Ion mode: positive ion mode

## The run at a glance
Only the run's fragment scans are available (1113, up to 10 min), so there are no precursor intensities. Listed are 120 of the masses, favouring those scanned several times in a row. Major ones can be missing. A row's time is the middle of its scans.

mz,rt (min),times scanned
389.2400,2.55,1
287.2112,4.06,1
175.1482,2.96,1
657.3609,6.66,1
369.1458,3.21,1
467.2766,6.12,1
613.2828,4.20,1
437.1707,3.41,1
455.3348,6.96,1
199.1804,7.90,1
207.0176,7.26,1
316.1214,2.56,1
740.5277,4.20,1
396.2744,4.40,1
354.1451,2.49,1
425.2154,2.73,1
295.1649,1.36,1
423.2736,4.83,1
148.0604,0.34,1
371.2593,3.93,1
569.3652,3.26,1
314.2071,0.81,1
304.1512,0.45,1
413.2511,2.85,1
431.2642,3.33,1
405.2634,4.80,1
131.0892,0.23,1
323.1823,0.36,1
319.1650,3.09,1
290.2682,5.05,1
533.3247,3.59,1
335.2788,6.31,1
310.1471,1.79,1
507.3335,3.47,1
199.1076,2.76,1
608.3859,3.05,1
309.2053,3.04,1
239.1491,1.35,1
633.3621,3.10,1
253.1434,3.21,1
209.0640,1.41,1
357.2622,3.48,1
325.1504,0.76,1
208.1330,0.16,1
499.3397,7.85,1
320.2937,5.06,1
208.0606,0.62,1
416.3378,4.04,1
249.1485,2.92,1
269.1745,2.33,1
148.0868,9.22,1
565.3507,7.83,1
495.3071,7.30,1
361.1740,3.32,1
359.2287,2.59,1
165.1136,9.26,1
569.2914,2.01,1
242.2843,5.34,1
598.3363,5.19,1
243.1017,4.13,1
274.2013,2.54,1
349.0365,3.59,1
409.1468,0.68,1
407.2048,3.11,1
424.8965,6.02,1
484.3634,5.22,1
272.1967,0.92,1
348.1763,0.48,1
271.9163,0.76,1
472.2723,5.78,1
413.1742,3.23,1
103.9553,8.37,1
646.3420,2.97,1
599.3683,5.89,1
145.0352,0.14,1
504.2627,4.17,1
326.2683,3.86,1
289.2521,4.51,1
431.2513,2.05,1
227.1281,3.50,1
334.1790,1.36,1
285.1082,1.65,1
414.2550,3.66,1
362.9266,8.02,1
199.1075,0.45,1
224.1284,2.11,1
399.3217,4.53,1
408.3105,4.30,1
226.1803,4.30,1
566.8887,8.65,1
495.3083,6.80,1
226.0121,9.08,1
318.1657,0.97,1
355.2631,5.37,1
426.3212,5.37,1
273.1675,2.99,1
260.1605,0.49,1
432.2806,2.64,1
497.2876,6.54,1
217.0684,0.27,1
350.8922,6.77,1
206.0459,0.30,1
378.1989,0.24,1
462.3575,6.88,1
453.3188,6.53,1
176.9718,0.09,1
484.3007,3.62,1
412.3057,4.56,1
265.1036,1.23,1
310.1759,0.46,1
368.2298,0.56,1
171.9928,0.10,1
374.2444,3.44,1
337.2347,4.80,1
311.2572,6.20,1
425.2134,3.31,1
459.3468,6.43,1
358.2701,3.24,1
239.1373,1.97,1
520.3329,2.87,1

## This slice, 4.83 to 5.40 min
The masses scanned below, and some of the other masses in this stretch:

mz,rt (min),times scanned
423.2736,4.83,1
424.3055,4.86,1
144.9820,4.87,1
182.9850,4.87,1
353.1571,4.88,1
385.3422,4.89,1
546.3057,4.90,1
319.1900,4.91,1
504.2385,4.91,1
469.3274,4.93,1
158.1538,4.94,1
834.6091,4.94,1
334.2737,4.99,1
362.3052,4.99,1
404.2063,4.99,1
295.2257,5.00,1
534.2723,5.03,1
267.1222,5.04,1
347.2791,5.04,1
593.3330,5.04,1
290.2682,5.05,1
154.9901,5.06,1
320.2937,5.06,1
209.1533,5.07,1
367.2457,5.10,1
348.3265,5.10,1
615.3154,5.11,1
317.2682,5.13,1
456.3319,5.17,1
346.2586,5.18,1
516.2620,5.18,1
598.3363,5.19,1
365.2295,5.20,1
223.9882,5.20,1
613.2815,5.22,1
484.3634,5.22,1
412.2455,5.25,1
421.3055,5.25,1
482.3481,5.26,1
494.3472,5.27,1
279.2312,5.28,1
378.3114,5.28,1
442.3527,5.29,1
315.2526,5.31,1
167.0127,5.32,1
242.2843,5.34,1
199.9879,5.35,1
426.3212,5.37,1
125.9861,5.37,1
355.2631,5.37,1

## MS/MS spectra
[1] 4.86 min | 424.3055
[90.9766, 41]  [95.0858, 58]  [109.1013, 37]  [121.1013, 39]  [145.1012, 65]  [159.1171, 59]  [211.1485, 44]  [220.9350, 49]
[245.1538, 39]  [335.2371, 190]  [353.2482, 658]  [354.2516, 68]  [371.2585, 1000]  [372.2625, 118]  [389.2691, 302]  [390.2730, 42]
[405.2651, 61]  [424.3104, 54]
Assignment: [M+NH4]+ of C24H38O5; probably 3-alpha-7-beta-12-keto, CC(CCC(=O)O)C1CCC2C3C(O)CC4CC(O)CCC4(C)C3CC(=O)C12C or a near isomer. Estimated probability 0.82.
Candidates for C24H38O5 [M+NH4]+, with the chance of each: 3-alpha-7-beta-12-keto, CC(CCC(=O)O)C1CCC2C3C(O)CC4CC(O)CCC4(C)C3CC(=O)C12C 45% | CC(CCC(=O)O)C1CCC2C3C(=O)C(O)C4CC(O)CCC4(C)C3CCC12C 5% | 3alpha,12beta-Dihydroxy-11-oxo-5beta-cholan-24-oic Acid, CC(CCC(=O)O)C1CCC2C3CCC4CC(O)CCC4(C)C3C(=O)C(O)C12C 4% | CC(CCC(=O)O)C1CCC2C3OC(=O)CC4CC(O)CCC4(C)C3CCC12C 3% | CC(CCC(=O)O)C1CC(=O)C2C3CCC4CC(O)CCC4(C)C3CC(O)C12C 3% | not listed 40%
Fragment ions: m/z 95.0858 C7H11+ | m/z 145.1012 C11H13+ | m/z 159.1171 C12H15+ | m/z 211.1485 C16H19+ | m/z 335.2371 C24H31O+ | m/z 353.2482 C24H33O2+ | m/z 371.2585 C24H35O3+ (loss of 2 H2O + NH3) | m/z 389.2691 C24H37O4+ (loss of H2O + NH3) | m/z 424.3104 precursor

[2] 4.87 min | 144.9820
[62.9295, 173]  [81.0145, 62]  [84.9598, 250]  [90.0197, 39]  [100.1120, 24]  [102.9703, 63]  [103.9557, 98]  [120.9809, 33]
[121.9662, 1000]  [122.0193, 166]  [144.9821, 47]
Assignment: Likely inorganic or metal-containing ion. Estimated probability 0.80.

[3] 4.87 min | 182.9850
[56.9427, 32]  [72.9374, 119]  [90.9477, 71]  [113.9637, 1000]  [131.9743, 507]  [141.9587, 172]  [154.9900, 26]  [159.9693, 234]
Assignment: Likely inorganic or metal-containing ion. Estimated probability 0.80.

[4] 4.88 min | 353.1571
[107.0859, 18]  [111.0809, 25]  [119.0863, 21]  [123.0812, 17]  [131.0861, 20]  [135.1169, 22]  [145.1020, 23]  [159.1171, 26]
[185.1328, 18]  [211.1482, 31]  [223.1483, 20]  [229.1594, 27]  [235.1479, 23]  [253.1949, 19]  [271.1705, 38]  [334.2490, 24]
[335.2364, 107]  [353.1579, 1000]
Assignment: Ion formula probably C16H26NaO7+. Another ion of the same compound would help confirm this.

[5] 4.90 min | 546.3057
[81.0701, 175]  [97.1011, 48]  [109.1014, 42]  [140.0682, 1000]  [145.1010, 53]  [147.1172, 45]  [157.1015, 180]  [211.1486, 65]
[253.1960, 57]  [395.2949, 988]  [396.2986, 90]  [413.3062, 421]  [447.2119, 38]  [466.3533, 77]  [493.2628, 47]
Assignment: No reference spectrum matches. Candidate ion formulas, none certain: C28H45NNaO8+ 0.13. Small ions: 157.1015 C12H13+, 145.1010 C11H13+, 81.0701 C6H9+.

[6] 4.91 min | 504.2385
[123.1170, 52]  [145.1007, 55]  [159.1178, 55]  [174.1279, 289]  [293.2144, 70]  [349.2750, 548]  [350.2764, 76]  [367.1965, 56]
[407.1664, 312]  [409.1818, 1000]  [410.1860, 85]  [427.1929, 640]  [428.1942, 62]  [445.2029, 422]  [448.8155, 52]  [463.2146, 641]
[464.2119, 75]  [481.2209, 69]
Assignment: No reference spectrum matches. Formula: undetermined. Small ions: 174.1279 C12H16N+, 145.1007 C11H13+, 123.1170 C9H15+.

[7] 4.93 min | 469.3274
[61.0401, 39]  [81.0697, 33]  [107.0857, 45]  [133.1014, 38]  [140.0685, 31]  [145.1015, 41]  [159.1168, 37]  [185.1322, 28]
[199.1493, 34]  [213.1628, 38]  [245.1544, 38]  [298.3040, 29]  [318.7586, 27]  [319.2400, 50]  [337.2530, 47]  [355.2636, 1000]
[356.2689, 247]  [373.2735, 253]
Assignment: Ion C25H45N2O6+, likely [M+NH4]+ of C25H41NO6; structure open. Estimated probability 0.84.
Candidates for C25H41NO6 [M+NH4]+, with the chance of each: CC(CCC(=O)O)C1CCC2C3C(O)CC4CC(OC(N)=O)CCC4(C)C3CC(O)C12C (in silico) 22% | not listed 78%
Fragment ions: m/z 107.0857 C8H11+ | m/z 145.1015 C11H13+ | m/z 337.2530 C24H33O+ | m/z 355.2636 C24H35O2+ | m/z 373.2735 C24H37O3+

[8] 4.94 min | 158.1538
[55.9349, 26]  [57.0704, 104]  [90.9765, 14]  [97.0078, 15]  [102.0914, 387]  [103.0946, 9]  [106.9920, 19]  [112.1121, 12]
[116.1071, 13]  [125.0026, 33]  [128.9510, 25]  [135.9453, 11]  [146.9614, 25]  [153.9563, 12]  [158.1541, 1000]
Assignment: The ion is C9H20NO+. A better scan would help confirm this. Estimated probability 0.98.
Fragment ions: m/z 57.0704 C4H9+ | m/z 102.0914 C5H12NO+ (loss of C4H8) | m/z 158.1541 precursor

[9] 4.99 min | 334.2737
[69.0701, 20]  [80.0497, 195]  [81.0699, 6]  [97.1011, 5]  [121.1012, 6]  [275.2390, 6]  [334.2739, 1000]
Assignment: [M]+ of C21H36NO2; probably 16-pyridin-1-ium-1-ylhexadecanoic acid, O=C(O)CCCCCCCCCCCCCCC[n+]1ccccc1 or a near isomer. Estimated probability 0.72.
Fragment ions: m/z 69.0701 C5H9+ | m/z 80.0497 C5H6N+ | m/z 334.2739 precursor

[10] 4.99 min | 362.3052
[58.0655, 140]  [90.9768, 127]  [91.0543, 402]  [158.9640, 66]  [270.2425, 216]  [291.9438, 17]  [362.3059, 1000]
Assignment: [M]+ of C23H40NO2; probably C[N+](C)(CCCCCCCCCCCCCC(=O)O)Cc1ccccc1 or a near isomer. Estimated probability 0.72.
Fragment ions: m/z 58.0655 C3H8N+ | m/z 91.0543 C7H7+ | m/z 270.2425 C16H32NO2+ (loss of C7H8) | m/z 362.3059 precursor

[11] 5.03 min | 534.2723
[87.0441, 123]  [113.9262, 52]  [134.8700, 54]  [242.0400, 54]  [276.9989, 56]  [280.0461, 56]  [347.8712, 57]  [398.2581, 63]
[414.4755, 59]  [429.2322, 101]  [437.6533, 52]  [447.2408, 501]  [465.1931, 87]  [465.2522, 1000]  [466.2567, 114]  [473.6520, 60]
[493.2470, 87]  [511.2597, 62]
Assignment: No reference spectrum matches. Candidate ion formulas, none certain: C25H44NO9S+ 0.19. Small ions: 87.0441 C4H7O2+.

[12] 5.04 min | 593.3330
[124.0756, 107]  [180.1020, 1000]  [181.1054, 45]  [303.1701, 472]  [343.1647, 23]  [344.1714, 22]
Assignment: [M+H]+ of C33H44N4O6; best candidate, uncertain: Urobilinogen, CCC1=C(C)C(Cc2[nH]c(Cc3[nH]c(CC4NC(=O)C(C)=C4CC)c(C)c3CCC(=O)O)c(CCC(=O)O)c2C)NC1=O. Estimated probability 0.70.
Candidates for C33H44N4O6 [M+H]+, with the chance of each: Urobilinogen, CCC1=C(C)C(Cc2[nH]c(Cc3[nH]c(CC4NC(=O)C(C)=C4CC)c(C)c3CCC(=O)O)c(CCC(=O)O)c2C)NC1=O 70% | CCC1=C(C)C(Cc2[nH]c(Cc3[nH]c(CC4NC(=O)C(CC)=C4C)c(C)c3CCC(=O)O)c(CCC(=O)O)c2C)NC1=O 6% | not listed 24%
Fragment ions: m/z 124.0756 C7H10NO+ | m/z 180.1020 C10H14NO2+ | m/z 303.1701 C17H23N2O3+

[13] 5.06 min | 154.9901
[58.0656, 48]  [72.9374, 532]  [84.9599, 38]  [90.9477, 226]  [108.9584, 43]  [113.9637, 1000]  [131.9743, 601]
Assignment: Likely inorganic or metal-containing ion. Estimated probability 0.80.

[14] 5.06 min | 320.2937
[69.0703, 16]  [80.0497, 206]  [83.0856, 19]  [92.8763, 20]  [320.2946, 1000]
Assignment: Ion formula probably C21H38NO+. A better scan would help confirm this. Estimated probability 0.85.
Candidates for C21H38NO [M]+, with the chance of each: 16-pyridin-1-ium-1-ylhexadecan-1-ol, OCCCCCCCCCCCCCCCC[n+]1ccccc1 12% | not listed 88%
Fragment ions: m/z 69.0703 C5H9+ | m/z 80.0497 C5H6N+ | m/z 83.0856 C6H11+ | m/z 320.2946 precursor

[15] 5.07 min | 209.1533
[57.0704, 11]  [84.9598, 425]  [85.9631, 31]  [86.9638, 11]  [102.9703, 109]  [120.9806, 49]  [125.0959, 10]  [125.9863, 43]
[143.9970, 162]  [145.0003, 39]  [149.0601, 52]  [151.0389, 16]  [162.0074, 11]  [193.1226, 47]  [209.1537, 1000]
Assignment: Ion formula probably C13H21O2+. Another ion of the same compound would help confirm this.

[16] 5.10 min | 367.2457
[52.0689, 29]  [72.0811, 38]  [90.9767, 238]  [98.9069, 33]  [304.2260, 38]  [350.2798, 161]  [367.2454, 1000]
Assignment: Ion formula probably C19H36NaO5+. Another ion of the same compound would help confirm this.

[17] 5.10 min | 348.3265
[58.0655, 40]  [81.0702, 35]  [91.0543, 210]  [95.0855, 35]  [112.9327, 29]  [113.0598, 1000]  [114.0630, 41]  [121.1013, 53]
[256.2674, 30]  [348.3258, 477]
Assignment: Ion C23H42NO+, likely [M]+ of C23H42NO; structure open. Some main peaks are unassigned, so the spectrum may be mixed.

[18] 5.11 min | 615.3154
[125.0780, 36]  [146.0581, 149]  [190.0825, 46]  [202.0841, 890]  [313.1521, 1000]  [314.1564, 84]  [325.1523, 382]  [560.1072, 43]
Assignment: Appears at about the same time as scan 12, and the two masses fit one molecule, C33H44N4O6, as [M+H]+ there and [M+Na]+ here. [M+Na]+ of C33H44N4O6, probably Urobilinogen, CCC1=C(C)C(Cc2[nH]c(Cc3[nH]c(CC4NC(=O)C(C)=C4CC)c(C)c3CCC(=O)O)c(CCC(=O)O)c2C)NC1=O. Estimated probability 0.73.
Candidates for C33H44N4O6 [M+Na]+, with the chance of each: Urobilinogen, CCC1=C(C)C(Cc2[nH]c(Cc3[nH]c(CC4NC(=O)C(C)=C4CC)c(C)c3CCC(=O)O)c(CCC(=O)O)c2C)NC1=O 73% | CCC1=C(C)C(Cc2[nH]c(Cc3[nH]c(CC4NC(=O)C(CC)=C4C)c(C)c3CCC(=O)O)c(CCC(=O)O)c2C)NC1=O 8% | not listed 19%
Fragment ions: m/z 146.0581 C7H9NNaO+ | m/z 190.0825 C6H12N3O4+ | m/z 202.0841 C10H13NNaO2+

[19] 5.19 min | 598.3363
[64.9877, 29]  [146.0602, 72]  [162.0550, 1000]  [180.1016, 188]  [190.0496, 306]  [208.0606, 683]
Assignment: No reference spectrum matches. Candidate ion formulas, none certain: C34H48NO8+ 0.60; C27H53NO11P+ 0.23. Under C34H48NO8+: assigned product ions: 208.0606 C10H10NO4+, 190.0496 C10H8NO3+, 180.1016 C10H14NO2+, 162.0550 C9H8NO2+, 146.0602 C9H8NO+.

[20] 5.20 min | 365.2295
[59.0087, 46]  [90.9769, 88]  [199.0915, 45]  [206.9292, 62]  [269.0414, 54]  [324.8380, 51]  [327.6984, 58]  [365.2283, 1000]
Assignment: Ion formula probably C19H34NaO5+. Another ion of the same compound would help confirm this.

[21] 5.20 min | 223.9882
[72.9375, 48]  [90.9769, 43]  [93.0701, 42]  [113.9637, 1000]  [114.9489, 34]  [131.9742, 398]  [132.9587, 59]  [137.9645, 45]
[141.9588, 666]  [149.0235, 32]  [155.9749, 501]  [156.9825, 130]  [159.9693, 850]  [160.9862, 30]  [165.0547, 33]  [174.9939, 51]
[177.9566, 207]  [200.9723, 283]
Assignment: Likely inorganic or metal-containing ion. Estimated probability 0.80.

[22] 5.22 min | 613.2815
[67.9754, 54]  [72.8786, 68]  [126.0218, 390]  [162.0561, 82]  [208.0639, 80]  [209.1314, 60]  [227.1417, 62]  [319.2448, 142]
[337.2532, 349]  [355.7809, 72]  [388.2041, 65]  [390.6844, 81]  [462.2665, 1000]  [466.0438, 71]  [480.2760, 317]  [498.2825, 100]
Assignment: Tentatively 3-Sulfocholyltaurine, CC(CCC(=O)NCCS(=O)(=O)O)C1CCC2C3C(O)CC4CC(OS(=O)(=O)O)CCC4(C)C3CC(O)C12C or a related isomer (C26H45NO10S2, [M+NH4]+). Estimated probability 0.52. Class: Steroids and steroid derivatives.
Candidates for C26H45NO10S2 [M+NH4]+, with the chance of each: 3-Sulfocholyltaurine, CC(CCC(=O)NCCS(=O)(=O)O)C1CCC2C3C(O)CC4CC(OS(=O)(=O)O)CCC4(C)C3CC(O)C12C 28% | CC(CCC(=O)NCCS(=O)(=O)O)C1CCC2C3C(OS(=O)(=O)O)CC4CC(O)CCC4(C)C3CC(O)C12C 14% | CC(CCC(=O)NCCS(=O)(=O)O)C1CCC2C3C(O)CC4CC(O)CCC4(C)C3CC(OS(=O)(=O)O)C12C (in silico) 3% | not listed 55%
Fragment ions: m/z 126.0218 C2H8NO3S+ | m/z 208.0639 C7H14NO4S+ | m/z 209.1314 C8H21N2O2S+ | m/z 319.2448 C21H35S+

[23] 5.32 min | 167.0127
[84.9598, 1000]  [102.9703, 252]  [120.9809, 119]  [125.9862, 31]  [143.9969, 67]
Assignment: Likely inorganic or metal-containing ion. Estimated probability 0.80.

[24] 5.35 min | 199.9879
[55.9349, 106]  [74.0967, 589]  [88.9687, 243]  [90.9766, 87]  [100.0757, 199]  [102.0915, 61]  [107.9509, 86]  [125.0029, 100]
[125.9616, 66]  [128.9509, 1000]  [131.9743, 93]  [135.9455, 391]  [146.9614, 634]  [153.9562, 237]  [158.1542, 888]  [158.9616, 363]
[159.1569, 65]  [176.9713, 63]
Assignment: Likely inorganic or metal-containing ion. Estimated probability 0.80.

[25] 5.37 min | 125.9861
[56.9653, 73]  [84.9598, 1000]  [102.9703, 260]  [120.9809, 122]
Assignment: Likely calcium adduct ion: CaC3H4NO2+. Estimated probability 0.65.

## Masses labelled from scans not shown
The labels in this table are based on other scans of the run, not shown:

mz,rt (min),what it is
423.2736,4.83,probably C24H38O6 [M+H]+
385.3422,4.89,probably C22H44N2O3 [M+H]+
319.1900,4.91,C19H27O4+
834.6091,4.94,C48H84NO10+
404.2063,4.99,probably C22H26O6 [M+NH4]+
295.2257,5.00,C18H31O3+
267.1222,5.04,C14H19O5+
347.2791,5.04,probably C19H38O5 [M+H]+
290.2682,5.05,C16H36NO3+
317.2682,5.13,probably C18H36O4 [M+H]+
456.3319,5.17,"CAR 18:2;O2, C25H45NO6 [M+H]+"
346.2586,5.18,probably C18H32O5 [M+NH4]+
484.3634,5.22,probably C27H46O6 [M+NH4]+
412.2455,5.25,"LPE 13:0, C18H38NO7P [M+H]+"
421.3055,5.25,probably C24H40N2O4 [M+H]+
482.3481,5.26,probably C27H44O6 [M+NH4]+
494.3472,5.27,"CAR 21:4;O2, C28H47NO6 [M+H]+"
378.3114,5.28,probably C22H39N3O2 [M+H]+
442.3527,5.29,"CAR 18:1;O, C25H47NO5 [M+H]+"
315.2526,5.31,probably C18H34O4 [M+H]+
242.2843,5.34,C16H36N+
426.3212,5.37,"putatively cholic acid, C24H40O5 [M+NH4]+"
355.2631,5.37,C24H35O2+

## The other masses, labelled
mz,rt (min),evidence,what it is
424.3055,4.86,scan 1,"likely 3-alpha-7-beta-12-keto or an isomer, C24H38O5 [M+NH4]+"
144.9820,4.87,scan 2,probably an inorganic or metal-containing ion
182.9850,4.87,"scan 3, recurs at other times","probably an inorganic or metal-containing ion (perhaps background, or a peak's tail)"
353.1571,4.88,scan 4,tentatively C16H26NaO7+
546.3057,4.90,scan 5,not assigned
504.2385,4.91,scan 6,not assigned
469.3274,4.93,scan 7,probably C25H41NO6 [M+NH4]+
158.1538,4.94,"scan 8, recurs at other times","probably C9H20NO+ (perhaps background, or a peak's tail)"
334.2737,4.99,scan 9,"likely 16-pyridin-1-ium-1-ylhexadecanoic acid or an isomer, C21H36NO2 [M]+"
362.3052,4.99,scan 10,"likely C[N+](C)(CCCCCCCCCCCCCC(=O)O)Cc1ccccc1 or an isomer, C23H40NO2 [M]+"
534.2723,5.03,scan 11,not assigned
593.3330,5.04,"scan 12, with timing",probably [M+H]+ of the molecule that gives 615.3154 (likely Urobilinogen)
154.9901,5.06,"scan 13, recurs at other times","probably an inorganic or metal-containing ion (perhaps background, or a peak's tail)"
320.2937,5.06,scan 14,tentatively C21H38NO+
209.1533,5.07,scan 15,tentatively C13H21O2+
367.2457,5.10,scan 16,tentatively C19H36NaO5+
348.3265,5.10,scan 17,probably C23H42NO [M]+ (the spectrum may be mixed)
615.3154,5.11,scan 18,"likely Urobilinogen, C33H44N4O6 [M+Na]+"
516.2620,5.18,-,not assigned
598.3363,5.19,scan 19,not assigned
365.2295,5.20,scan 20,tentatively C19H34NaO5+
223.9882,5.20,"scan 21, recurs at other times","probably an inorganic or metal-containing ion (perhaps background, or a peak's tail)"
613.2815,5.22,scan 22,"tentatively 3-Sulfocholyltaurine or an isomer, C26H45NO10S2 [M+NH4]+"
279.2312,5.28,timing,probably [M+H-2H2O]+ of the molecule that gives 315.2526 (C18H34O4)
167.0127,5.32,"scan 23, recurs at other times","probably an inorganic or metal-containing ion (perhaps background, or a peak's tail)"
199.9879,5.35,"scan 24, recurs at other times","probably an inorganic or metal-containing ion (perhaps background, or a peak's tail)"
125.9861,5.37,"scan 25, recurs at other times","probably a calcium adduct ion (perhaps background, or a peak's tail)"

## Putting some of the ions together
- At 5.11 min, 2 masses probably come from one molecule, likely Urobilinogen (C33H44N4O6): 615.3154 [M+Na]+ and 593.3330 [M+H]+.
- At 5.31 min, 2 masses probably come from one molecule, C18H34O4: 315.2526 [M+H]+ and 279.2312 [M+H-2H2O]+.